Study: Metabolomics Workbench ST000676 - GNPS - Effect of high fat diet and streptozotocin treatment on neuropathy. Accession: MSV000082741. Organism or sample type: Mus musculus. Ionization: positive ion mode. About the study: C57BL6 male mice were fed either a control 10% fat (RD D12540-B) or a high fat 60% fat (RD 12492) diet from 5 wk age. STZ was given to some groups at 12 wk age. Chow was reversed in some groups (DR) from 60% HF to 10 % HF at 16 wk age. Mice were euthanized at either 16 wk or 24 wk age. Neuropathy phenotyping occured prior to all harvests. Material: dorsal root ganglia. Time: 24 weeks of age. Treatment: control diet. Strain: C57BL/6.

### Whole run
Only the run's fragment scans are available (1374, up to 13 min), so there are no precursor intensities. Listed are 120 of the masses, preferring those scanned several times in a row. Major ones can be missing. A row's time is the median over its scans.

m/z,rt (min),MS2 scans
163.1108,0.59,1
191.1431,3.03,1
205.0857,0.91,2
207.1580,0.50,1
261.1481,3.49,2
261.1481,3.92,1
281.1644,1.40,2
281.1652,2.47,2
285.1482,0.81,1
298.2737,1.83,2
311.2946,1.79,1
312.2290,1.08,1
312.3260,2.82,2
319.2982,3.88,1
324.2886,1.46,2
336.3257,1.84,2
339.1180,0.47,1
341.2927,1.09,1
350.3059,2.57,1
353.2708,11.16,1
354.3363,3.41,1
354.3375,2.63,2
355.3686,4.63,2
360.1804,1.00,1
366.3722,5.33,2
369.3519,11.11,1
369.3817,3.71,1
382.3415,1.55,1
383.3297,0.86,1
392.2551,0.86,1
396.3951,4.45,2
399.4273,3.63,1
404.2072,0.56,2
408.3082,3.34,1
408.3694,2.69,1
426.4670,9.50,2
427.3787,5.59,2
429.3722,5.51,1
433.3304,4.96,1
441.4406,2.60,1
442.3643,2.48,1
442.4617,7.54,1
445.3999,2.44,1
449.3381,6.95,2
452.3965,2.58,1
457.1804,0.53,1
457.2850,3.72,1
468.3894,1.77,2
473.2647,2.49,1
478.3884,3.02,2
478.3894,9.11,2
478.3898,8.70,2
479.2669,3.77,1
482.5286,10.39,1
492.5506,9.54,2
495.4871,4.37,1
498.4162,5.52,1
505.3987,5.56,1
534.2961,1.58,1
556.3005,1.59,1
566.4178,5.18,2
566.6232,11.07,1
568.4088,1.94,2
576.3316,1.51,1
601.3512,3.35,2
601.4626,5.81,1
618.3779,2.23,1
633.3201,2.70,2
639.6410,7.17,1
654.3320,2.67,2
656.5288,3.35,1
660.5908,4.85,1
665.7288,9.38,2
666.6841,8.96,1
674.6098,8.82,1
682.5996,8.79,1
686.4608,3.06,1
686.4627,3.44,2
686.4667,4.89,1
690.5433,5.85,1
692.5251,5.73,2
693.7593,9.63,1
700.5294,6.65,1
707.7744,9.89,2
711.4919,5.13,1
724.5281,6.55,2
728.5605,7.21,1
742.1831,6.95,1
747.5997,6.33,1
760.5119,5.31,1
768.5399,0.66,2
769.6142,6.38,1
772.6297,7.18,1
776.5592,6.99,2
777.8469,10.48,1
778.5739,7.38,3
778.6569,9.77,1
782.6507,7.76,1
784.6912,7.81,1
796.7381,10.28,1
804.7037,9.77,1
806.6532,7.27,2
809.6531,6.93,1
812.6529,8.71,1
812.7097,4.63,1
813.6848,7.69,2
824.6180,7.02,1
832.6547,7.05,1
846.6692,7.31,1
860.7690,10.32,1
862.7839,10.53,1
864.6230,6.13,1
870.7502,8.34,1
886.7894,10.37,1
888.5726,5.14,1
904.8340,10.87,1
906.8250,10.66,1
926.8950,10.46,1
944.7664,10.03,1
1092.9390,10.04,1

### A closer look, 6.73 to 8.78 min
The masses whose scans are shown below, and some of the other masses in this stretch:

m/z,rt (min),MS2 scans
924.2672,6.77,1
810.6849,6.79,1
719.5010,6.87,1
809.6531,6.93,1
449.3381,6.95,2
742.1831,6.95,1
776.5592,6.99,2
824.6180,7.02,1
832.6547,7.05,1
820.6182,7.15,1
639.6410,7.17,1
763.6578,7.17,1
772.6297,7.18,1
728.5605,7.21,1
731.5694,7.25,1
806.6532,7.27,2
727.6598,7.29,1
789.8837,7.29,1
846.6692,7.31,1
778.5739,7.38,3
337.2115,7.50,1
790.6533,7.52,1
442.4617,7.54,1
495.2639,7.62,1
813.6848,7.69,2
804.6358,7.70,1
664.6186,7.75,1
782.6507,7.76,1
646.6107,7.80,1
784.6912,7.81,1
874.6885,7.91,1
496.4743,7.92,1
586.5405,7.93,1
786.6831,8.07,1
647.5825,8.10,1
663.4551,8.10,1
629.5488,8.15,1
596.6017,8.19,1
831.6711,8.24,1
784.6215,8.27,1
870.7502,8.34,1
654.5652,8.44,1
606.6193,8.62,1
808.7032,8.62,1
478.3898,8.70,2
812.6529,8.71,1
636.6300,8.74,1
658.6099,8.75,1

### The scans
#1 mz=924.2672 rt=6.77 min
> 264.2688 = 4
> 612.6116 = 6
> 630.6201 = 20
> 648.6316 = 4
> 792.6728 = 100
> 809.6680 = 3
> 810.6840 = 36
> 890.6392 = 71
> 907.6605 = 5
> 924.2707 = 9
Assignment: Reads as siloxane background ion. This scan alone may not settle the call. Estimated probability 0.93.

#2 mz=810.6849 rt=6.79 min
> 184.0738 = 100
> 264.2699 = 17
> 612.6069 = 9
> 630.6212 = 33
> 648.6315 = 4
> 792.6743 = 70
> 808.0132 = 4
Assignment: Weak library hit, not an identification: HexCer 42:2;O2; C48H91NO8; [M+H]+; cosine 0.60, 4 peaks. Precursor loses H2O to 792.6743, C6H12O6 to 630.6212.

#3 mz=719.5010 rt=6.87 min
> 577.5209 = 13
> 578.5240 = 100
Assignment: Ion formula C40H73NaO7P+; adduct and structure open. Another ion of the same compound would help confirm this.

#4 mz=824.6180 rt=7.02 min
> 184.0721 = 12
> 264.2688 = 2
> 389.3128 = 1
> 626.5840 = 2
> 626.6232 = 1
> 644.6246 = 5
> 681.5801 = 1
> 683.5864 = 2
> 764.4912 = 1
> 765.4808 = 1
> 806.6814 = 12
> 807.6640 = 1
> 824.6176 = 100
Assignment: Best ion formula, uncertain: C47H87NO8P+. Estimated probability 0.79. Likely class: Glycerophospholipids.
Fragment ions: m/z 184.0721 C5H15NO4P+; m/z 264.2688 C18H34N+; m/z 626.6232 C43H80NO+ loss of C4H7O7P; m/z 824.6176 C47H87NO8P+ (precursor)

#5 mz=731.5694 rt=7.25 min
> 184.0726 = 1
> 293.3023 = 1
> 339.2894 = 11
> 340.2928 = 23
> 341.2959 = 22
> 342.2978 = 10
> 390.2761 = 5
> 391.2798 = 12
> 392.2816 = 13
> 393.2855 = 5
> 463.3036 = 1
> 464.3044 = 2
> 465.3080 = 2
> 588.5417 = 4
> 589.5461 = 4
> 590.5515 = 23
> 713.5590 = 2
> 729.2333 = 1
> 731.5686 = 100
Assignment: Best ion formula, uncertain: C40H80N2O7P+. Estimated probability 0.84.
Fragment ions: m/z 184.0726 C5H15NO4P+; m/z 339.2894 C21H39O3+; m/z 390.2761 C20H41NO4P+; m/z 392.2816 C23H38NO4+; m/z 465.3080 C22H46N2O6P+; m/z 590.5515 C38H72NO3+ loss of C2H8NO4P; m/z 713.5590 C40H78N2O6P+ loss of H2O; m/z 731.5686 C40H80N2O7P+ (precursor)

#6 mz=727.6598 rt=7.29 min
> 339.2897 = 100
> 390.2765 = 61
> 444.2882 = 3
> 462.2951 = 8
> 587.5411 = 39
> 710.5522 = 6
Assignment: Formula candidates: C48H87O4+ 0.59. If right, neutral C48H86O4, [M+H]+. Assuming C48H87O4+: assigned ions: 587.5411 C39H71O3+, 339.2897 C21H39O3+.

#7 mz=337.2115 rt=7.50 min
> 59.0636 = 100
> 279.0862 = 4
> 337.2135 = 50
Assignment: Best ion formula, uncertain: C18H29N2O4+. Some main peaks are unassigned, so the spectrum may be mixed.

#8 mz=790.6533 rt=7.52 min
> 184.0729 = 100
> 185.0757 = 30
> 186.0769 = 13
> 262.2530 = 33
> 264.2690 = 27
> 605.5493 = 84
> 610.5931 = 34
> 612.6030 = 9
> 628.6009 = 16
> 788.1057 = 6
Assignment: Precursor loses C6H10O5 to 628.6009, C6H12O6 to 610.5931.

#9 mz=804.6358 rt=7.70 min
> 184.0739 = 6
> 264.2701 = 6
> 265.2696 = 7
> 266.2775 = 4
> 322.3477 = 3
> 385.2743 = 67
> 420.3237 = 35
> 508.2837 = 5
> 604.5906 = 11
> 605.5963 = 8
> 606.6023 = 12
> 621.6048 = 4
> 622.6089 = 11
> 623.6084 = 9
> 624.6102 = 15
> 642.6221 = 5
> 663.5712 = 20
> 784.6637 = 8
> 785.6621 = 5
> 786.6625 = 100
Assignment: Best ion formula, uncertain: C46H87NNaO8+. Another ion of the same compound would help confirm this. Estimated probability 0.77.
Fragment ions: m/z 264.2701 C18H34N+; m/z 622.6089 C40H80NO3+ loss of C6H7NaO5; m/z 642.6221 C43H80NO2+ loss of C3H7NaO6

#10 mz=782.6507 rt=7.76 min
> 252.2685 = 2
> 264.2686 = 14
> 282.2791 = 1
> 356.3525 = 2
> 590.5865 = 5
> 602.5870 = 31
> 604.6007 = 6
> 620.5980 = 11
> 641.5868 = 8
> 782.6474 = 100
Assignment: The fragments point to hexosylceramide: HexCer 18:1;O2/22:1, C46H87NO8, [M+H]+. Double-bond positions are not determined.
Fragment ions: m/z 252.2685 C17H34N+; m/z 264.2686 C18H34N+; m/z 356.3525 C22H46NO2+; m/z 590.5865 C39H76NO2+ loss of C7H12O6; m/z 602.5870 C40H76NO2+ loss of C6H12O6; m/z 604.6007 C40H78NO2+ loss of C6H10O6; m/z 620.5980 C40H78NO3+ loss of C6H10O5; m/z 641.5868 C43H77O3+; m/z 782.6474 C46H88NO8+ (precursor)

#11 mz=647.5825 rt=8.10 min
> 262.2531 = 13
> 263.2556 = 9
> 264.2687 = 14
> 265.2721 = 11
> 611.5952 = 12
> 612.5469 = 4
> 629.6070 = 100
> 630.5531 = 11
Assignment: Best ion formula, uncertain: C41H76NO4+. The selected precursor is its M+1 isotope peak.

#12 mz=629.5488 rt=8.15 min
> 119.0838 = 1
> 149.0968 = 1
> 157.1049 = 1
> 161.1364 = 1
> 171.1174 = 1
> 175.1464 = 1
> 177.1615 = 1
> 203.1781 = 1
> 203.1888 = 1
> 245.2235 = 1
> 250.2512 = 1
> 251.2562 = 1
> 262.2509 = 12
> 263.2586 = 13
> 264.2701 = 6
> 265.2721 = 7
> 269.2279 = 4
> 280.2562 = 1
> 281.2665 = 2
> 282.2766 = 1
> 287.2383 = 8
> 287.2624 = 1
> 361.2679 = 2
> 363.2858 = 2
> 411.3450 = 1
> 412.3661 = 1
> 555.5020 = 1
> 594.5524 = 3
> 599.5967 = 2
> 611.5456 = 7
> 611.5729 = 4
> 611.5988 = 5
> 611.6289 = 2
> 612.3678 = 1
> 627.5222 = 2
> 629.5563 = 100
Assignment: Fragments with one fitting formula: 171.1174 C13H15+, 149.0968 C10H13O+.

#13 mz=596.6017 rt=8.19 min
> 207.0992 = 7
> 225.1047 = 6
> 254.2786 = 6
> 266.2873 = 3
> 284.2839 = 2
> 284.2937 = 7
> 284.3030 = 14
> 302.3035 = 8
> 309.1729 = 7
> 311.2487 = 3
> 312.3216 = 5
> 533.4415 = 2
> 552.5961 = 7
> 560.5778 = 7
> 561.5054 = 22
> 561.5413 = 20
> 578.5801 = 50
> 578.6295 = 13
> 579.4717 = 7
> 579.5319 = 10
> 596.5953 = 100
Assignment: Best ion formula, uncertain: C38H78NO3+. Another ion of the same compound would help confirm this.

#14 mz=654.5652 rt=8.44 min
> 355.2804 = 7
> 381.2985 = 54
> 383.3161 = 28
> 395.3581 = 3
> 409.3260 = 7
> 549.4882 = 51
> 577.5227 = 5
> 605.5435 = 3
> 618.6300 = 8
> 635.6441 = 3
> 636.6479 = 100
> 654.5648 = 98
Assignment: Ion formula C39H76NO6+; adduct and structure open. Estimated probability 0.93.
Fragment ions: m/z 381.2985 C23H41O4+; m/z 383.3161 C23H43O4+; m/z 549.4882 C35H65O4+ loss of C4H11NO2; m/z 577.5227 C37H69O4+ loss of C2H7NO2; m/z 654.5648 C39H76NO6+ (precursor)

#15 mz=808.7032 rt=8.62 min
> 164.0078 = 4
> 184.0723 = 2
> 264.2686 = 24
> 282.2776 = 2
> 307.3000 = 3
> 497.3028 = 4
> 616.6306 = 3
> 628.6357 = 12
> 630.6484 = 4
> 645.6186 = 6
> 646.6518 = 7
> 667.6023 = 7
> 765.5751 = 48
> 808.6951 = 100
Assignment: Best ion formula, uncertain: C49H94NO7+.

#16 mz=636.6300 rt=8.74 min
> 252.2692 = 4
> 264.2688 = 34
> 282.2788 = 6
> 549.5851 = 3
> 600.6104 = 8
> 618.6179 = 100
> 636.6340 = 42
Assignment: The fragments point to ceramide: Cer 18:1;O2/23:0, C41H81NO3, [M+H]+.
Fragment ions: m/z 264.2688 C18H34N+; m/z 282.2788 C18H36NO+; m/z 600.6104 C41H78NO+ loss of 2 H2O; m/z 618.6179 C41H80NO2+ loss of H2O; m/z 636.6340 C41H82NO3+ (precursor)

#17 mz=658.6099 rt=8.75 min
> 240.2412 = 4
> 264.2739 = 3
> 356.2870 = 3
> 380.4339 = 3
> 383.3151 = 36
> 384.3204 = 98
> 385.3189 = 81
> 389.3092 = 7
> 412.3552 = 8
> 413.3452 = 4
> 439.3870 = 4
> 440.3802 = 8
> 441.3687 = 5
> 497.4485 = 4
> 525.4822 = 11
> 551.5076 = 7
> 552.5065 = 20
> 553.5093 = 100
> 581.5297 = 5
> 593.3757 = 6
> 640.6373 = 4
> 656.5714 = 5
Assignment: Comes out with scan 16, and together they fit one molecule, C41H81NO3, as [M+H]+ there and [M+Na]+ here. The ion is then C41H81NNaO3+.

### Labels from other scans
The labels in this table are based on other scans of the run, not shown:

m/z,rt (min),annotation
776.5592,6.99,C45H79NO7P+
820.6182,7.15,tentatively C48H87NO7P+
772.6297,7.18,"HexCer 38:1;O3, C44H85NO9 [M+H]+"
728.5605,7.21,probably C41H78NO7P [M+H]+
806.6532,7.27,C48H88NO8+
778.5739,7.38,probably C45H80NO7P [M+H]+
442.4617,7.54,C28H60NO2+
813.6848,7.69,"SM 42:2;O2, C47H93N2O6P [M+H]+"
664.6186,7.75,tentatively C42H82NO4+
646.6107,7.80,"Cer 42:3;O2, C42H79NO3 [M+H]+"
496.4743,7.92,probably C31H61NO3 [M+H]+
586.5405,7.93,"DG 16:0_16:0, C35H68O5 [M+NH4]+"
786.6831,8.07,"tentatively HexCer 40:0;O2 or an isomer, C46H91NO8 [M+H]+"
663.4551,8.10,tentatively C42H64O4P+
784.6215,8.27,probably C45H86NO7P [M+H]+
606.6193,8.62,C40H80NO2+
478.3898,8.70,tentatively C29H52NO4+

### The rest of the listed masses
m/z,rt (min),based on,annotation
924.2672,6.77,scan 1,probably a siloxane background ion
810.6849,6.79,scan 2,not assigned
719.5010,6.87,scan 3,probably C40H73NaO7P+
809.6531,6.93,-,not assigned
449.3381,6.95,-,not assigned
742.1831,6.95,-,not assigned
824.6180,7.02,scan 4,tentatively C47H87NO8P+
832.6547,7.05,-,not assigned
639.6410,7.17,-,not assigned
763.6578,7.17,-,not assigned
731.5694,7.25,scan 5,tentatively C40H80N2O7P+
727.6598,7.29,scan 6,not assigned
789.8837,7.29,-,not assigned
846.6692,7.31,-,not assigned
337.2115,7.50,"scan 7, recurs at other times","tentatively C18H29N2O4+ (the spectrum may be mixed) (perhaps background, or a peak's tail)"
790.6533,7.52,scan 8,not assigned
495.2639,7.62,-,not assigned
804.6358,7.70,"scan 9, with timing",probably [M+Na]+ of the molecule that gives 782.6507 (HexCer 18:1;O2/22:1)
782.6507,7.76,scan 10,"HexCer 18:1;O2/22:1, C46H87NO8 [M+H]+"
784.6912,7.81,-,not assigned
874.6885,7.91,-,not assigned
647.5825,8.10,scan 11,perhaps an isotope peak of C41H76NO4+
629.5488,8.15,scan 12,not assigned
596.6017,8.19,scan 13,tentatively C38H78NO3+
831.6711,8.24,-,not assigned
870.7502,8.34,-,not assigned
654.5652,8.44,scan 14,C39H76NO6+
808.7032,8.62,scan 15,tentatively C49H94NO7+
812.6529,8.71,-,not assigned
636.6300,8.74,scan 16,"Cer 18:1;O2/23:0, C41H81NO3 [M+H]+"
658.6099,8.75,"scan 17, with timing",probably [M+Na]+ of the molecule that gives 636.6300 (Cer 18:1;O2/23:0)

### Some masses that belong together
- At 7.76 min, 2 masses probably come from one molecule, HexCer 18:1;O2/22:1 (C46H87NO8): 782.6507 [M+H]+ and 804.6358 [M+Na]+.
- At 8.74 min, 2 masses probably come from one molecule, Cer 18:1;O2/23:0 (C41H81NO3): 636.6300 [M+H]+ and 658.6099 [M+Na]+.